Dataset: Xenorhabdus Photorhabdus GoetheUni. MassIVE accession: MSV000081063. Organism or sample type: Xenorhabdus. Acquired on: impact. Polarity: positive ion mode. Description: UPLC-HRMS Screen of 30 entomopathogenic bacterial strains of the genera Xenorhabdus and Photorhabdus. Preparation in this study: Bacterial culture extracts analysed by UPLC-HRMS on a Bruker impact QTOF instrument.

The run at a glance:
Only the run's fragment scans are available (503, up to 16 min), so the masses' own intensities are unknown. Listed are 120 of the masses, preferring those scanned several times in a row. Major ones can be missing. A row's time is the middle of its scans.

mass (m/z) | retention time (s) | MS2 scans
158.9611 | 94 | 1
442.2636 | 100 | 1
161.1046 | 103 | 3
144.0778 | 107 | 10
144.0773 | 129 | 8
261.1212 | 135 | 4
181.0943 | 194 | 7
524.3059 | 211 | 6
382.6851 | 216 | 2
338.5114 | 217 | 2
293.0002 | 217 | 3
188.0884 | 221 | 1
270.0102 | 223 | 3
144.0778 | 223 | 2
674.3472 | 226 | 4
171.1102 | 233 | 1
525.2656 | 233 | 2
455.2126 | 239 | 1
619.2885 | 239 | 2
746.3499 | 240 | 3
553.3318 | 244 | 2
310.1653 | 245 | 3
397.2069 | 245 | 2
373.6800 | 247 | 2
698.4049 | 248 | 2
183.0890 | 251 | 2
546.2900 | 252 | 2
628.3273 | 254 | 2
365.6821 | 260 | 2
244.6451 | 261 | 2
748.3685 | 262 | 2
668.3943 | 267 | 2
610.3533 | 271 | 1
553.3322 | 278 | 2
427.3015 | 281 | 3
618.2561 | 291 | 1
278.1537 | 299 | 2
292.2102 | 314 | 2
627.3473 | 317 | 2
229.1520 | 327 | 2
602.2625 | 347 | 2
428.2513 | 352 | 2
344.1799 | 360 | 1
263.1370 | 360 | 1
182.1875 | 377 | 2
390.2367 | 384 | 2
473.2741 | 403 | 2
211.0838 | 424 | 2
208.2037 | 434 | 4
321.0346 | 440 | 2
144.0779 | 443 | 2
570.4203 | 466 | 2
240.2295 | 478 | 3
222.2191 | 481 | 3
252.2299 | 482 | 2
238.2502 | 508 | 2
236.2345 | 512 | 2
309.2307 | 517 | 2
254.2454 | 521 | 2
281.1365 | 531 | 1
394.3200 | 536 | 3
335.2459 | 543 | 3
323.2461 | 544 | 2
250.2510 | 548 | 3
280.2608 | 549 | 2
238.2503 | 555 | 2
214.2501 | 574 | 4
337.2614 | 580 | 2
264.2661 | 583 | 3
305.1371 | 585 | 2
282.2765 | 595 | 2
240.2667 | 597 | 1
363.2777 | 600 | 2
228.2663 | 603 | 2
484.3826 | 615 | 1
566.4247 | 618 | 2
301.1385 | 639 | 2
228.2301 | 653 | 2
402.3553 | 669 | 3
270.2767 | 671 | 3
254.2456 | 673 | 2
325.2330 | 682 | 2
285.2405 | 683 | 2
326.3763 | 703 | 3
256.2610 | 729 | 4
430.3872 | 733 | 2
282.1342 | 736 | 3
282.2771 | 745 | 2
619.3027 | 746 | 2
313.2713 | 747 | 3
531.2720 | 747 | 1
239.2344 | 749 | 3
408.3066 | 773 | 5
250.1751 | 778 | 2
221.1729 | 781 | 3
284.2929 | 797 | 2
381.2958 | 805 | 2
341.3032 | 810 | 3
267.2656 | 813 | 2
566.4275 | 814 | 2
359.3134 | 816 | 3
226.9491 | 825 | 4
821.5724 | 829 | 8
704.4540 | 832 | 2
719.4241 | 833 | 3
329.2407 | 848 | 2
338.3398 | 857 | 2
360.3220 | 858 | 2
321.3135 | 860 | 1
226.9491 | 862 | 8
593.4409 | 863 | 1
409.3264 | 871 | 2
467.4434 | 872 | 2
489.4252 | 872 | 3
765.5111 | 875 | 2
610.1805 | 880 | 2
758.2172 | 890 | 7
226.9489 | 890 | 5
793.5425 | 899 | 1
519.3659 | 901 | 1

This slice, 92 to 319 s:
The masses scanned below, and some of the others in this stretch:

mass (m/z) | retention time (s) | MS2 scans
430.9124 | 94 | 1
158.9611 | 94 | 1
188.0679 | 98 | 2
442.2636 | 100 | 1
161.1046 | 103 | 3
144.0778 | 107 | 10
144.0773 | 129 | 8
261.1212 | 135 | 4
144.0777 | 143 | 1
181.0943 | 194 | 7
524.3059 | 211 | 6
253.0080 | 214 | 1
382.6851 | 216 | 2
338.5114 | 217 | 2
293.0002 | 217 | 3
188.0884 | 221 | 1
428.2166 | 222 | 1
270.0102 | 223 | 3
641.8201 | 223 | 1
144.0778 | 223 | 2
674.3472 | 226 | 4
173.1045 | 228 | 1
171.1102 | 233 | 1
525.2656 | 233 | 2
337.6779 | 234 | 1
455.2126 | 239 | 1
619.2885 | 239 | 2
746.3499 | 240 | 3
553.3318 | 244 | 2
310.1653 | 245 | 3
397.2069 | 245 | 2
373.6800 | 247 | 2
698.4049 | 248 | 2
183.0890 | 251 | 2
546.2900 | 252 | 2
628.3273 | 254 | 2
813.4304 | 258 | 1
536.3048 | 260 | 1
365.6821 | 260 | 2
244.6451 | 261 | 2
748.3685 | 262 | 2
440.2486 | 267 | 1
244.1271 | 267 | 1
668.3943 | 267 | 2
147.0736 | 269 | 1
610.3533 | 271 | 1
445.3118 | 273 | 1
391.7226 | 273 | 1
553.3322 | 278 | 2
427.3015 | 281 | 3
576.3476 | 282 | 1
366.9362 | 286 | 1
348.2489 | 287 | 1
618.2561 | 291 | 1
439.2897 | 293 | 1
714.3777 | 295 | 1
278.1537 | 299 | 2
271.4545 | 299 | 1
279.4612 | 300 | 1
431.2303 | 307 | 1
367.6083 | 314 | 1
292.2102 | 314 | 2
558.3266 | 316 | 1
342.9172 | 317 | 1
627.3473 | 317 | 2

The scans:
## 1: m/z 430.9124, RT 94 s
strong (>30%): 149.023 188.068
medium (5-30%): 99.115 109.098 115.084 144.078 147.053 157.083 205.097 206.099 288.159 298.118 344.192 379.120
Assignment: By mass alone: 115.084 C5H11N2O+, 99.115 C7H15+.

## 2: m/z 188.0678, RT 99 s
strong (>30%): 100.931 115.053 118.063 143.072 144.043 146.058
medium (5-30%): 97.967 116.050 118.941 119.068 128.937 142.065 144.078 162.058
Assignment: Ion formula probably C11H10NO2+.
Peak formulas, by exact mass:
- 115.053 C9H7+
- 116.050 C8H6N+
- 118.063 C8H8N+
- 142.065 C10H8N+
- 144.043 C9H6NO+
- 144.078 C10H10N+
- 146.058 C9H8NO+

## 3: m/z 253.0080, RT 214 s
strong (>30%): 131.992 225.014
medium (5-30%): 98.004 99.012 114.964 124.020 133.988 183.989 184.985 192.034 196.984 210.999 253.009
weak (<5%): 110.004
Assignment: Candidate ion formulas, none certain: C10H9N2O2S2+, score 0.44.

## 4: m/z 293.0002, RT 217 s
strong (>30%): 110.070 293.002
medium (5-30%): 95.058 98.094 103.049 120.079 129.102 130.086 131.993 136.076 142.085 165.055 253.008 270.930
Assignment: Unknown.

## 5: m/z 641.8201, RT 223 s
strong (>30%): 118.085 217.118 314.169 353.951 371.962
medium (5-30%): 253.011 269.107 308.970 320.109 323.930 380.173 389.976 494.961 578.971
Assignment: By mass alone: 118.085 C5H12NO2+.

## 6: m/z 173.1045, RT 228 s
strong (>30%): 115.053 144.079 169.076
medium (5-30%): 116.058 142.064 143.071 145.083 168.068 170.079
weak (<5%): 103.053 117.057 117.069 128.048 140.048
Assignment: Ion formula probably C11H13N2+. A better scan would help confirm this.
Peak formulas, by exact mass:
- 115.053 C9H7+
- 128.048 C9H6N+
- 142.064 C10H8N+
- 144.079 C10H10N+

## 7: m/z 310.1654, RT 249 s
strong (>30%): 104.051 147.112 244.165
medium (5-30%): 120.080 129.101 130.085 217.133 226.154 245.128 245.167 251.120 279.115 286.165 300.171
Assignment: Unassigned.

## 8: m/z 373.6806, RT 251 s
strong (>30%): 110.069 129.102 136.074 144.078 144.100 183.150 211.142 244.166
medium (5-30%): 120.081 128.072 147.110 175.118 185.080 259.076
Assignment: By mass alone: 147.110 C6H15N2O2+.

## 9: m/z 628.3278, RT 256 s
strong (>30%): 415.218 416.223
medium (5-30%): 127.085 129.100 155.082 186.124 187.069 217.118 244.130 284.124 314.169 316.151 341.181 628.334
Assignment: Likely formula C27H45N7O10 ([M+H]+, ion C27H46N7O10+). A better scan would help confirm this.
Peak formulas, by exact mass:
- 127.085 C6H11N2O+
- 129.100 C6H13N2O+
- 155.082 C7H11N2O2+
- 186.124 C13H16N+

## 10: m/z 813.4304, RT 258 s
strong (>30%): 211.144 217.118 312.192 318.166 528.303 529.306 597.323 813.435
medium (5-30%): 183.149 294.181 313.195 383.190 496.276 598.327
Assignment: Likely formula C36H60N8O13 ([M+H]+, ion C36H61N8O13+).
Peak formulas, by exact mass:
- 183.149 C10H19N2O+
- 813.435 C36H61N8O13+ precursor

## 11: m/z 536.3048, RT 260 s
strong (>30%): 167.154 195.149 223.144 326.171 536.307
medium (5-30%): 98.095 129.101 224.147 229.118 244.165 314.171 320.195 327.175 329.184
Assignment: Ion formula probably C26H42N5O7+. This spectrum alone may not be enough to confirm it.
Peak formulas, by exact mass:
- 98.095 C6H12N+
- 129.101 C6H13N2O+
- 167.154 C10H19N2+
- 195.149 C11H19N2O+
- 320.195 C17H26N3O3+
- 536.307 C26H42N5O7+ precursor

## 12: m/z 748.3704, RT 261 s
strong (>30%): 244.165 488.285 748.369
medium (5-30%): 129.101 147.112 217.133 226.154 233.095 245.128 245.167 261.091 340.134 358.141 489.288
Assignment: [M+H]+ of C35H53N7O9S; probably CSCCC(NC(=O)C(N)CCC(=O)O)C(=O)N1CCCC1C(=O)NC(Cc1ccccc1)C(=O)N1CCCC1C(=O)NC(CCCCN)C(=O)O or a near isomer.
Peak formulas, by exact mass:
- 129.101 C6H13N2O+
- 147.112 C6H15N2O2+
- 226.154 C11H20N3O2+
- 748.369 C35H54N7O9S+ precursor

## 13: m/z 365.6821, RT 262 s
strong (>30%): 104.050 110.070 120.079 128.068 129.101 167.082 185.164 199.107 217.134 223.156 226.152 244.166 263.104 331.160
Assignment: Unknown.

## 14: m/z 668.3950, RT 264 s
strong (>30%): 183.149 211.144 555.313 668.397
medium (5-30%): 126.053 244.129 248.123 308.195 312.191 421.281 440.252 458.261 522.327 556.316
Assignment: Tentatively CCC(C)C(N)C(=O)N1CCCC1C(=O)N1CCCC1C(=O)NC(CC(C)C)C(=O)NC(C(=O)NC(CCC(N)=O)C(=O)O)C(C)O or a related isomer (C31H53N7O9, [M+H]+).
Peak formulas, by exact mass:
- 126.053 C6H8NO2+
- 183.149 C10H19N2O+
- 421.281 C22H37N4O4+
- 522.327 C26H44N5O6+
- 668.397 C31H54N7O9+ precursor
Possible structures for C31H53N7O9 [M+H]+ (probability):
- CCC(C)C(N)C(=O)N1CCCC1C(=O)N1CCCC1C(=O)NC(CC(C)C)C(=O)NC(C(=O)NC(CCC(N)=O)C(=O)O)C(C)O: 0.37
- CCC(C)C(N)C(=O)N1CCCC1C(=O)N1CCCC1C(=O)NC(C(=O)NC(C(=O)NC(CCC(N)=O)C(=O)O)C(C)O)C(C)CC (in silico): 0.03
- not listed: 0.60

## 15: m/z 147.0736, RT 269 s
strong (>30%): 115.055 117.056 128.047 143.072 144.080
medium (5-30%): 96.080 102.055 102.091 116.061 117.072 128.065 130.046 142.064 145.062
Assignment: Precursor loses NH3 to 130.046.

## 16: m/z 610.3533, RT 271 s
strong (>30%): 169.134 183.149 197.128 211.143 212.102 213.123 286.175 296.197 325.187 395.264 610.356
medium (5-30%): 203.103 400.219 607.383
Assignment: By mass alone: 169.134 C9H17N2O+.

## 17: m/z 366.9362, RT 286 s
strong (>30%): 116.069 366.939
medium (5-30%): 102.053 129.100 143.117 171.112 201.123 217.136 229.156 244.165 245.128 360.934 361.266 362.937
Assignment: By mass alone: 116.069 C5H10NO2+, 102.053 C4H8NO2+.

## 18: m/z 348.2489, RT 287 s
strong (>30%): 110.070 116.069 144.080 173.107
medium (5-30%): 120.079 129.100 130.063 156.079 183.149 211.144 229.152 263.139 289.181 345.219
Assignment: By mass alone: 116.069 C5H10NO2+. Candidate ion formulas, none certain: C16H34N3O5+, score 0.10.

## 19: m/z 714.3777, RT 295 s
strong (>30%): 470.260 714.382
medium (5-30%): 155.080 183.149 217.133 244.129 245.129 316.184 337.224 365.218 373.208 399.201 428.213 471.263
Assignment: No annotation.

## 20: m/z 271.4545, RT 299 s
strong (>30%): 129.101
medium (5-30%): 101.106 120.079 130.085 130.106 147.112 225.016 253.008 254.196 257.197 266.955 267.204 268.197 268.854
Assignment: Unassigned.

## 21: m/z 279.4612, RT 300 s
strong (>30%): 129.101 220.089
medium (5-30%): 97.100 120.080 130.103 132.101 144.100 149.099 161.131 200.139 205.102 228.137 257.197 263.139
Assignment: Not annotated.

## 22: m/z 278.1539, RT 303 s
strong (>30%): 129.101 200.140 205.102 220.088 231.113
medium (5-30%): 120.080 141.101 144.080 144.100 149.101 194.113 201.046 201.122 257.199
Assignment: Unknown.

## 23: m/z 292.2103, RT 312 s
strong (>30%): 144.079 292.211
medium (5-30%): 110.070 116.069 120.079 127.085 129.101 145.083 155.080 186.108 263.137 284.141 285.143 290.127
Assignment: By mass alone: 116.069 C5H10NO2+. Candidate ion formulas, none certain: C14H30NO5+, score 0.13.

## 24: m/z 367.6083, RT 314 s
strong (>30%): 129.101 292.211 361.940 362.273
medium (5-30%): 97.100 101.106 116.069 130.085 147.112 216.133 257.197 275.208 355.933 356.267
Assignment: By mass alone: 116.069 C5H10NO2+, 101.106 C5H13N2+, 97.100 C7H13+.

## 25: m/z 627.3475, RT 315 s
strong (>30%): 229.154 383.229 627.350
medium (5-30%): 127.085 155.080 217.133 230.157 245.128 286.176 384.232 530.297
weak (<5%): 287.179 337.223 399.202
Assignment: [M+H]+ of C32H46N6O7; probably Isoleucine, L-prolyl-phenylalanyl-prolylglycyl-prolyl-, CCC(C)C(NC(=O)C1CCCN1C(=O)CNC(=O)C1CCCN1C(=O)C(Cc1ccccc1)NC(=O)C1CCCN1)C(=O)O or a near isomer.
Peak formulas, by exact mass:
- 127.085 C6H11N2O+
- 155.080 C7H11N2O2+
- 217.133 C13H17N2O+
- 399.202 C21H27N4O4+
- 530.297 C27H40N5O6+
- 627.350 C32H47N6O7+ precursor

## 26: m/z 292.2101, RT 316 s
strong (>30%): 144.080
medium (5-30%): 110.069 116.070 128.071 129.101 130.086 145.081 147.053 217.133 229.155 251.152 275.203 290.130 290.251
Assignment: By mass alone: 116.070 C5H10NO2+. Candidate ion formulas, none certain: C14H30NO5+, score 0.22.

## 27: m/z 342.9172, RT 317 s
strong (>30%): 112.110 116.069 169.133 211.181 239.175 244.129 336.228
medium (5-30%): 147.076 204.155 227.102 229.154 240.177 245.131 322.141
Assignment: By mass alone: 116.069 C5H10NO2+, 112.110 C7H14N+.

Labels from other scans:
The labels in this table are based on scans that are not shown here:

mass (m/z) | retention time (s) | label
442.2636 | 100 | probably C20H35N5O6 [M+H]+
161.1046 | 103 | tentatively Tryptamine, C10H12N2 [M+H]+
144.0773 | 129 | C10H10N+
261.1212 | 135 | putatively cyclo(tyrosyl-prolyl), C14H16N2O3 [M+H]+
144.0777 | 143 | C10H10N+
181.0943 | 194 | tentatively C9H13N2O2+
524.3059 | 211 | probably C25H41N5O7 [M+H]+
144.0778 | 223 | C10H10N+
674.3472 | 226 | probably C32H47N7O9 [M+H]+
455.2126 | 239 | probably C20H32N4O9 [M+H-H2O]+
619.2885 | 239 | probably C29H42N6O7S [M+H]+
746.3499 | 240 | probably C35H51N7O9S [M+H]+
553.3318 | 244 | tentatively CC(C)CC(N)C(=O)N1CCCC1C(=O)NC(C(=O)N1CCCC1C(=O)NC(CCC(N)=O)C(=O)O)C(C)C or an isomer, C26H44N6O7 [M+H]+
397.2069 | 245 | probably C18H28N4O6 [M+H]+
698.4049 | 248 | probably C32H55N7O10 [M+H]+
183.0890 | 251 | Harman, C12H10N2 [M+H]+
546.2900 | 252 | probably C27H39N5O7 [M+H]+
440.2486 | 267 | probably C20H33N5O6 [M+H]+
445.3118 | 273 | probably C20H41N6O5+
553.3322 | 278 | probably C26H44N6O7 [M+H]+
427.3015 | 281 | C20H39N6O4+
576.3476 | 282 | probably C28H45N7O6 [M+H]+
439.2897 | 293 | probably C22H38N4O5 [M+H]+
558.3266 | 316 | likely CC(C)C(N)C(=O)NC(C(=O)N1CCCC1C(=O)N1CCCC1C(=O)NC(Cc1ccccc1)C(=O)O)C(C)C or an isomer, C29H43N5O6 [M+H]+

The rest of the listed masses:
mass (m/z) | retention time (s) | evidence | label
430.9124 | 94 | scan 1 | unknown
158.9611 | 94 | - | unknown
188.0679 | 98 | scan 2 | tentatively C11H10NO2+
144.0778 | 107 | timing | probably [M+H-NH3]+ of the molecule that gives 161.1046 (tentatively Tryptamine)
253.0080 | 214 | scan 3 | unknown
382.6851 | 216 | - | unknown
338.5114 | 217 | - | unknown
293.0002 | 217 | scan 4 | unknown
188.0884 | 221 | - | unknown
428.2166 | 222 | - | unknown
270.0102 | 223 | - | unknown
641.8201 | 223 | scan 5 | unknown
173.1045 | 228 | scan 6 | tentatively C11H13N2+
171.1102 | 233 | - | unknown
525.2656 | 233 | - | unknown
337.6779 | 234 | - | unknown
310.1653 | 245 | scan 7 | unknown
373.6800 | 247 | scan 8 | unknown
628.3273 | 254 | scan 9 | probably C27H45N7O10 [M+H]+
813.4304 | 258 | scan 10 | probably C36H60N8O13 [M+H]+
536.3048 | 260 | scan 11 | tentatively C26H42N5O7+
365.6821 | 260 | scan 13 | unknown
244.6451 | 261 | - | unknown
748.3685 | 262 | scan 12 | likely CSCCC(NC(=O)C(N)CCC(=O)O)C(=O)N1CCCC1C(=O)NC(Cc1ccccc1)C(=O)N1CCCC1C(=O)NC(CCCCN)C(=O)O or an isomer, C35H53N7O9S [M+H]+
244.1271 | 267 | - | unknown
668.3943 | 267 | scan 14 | tentatively CCC(C)C(N)C(=O)N1CCCC1C(=O)N1CCCC1C(=O)NC(CC(C)C)C(=O)NC(C(=O)NC(CCC(N)=O)C(=O)O)C(C)O or an isomer, C31H53N7O9 [M+H]+
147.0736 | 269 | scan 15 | unknown
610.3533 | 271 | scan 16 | unknown
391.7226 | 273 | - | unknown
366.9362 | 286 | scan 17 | unknown
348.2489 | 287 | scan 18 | unknown
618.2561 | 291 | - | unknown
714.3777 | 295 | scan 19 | unknown
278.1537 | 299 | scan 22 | unknown
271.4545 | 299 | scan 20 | unknown
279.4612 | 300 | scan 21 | unknown
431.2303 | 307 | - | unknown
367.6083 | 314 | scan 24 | unknown
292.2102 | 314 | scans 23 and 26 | unknown
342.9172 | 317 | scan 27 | unknown
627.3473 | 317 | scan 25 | likely Isoleucine, L-prolyl-phenylalanyl-prolylglycyl-prolyl- or an isomer, C32H46N6O7 [M+H]+

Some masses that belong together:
- At 103 s, 2 masses probably come from one molecule, tentatively Tryptamine (C10H12N2): 161.1046 [M+H]+ and 144.0778 [M+H-NH3]+.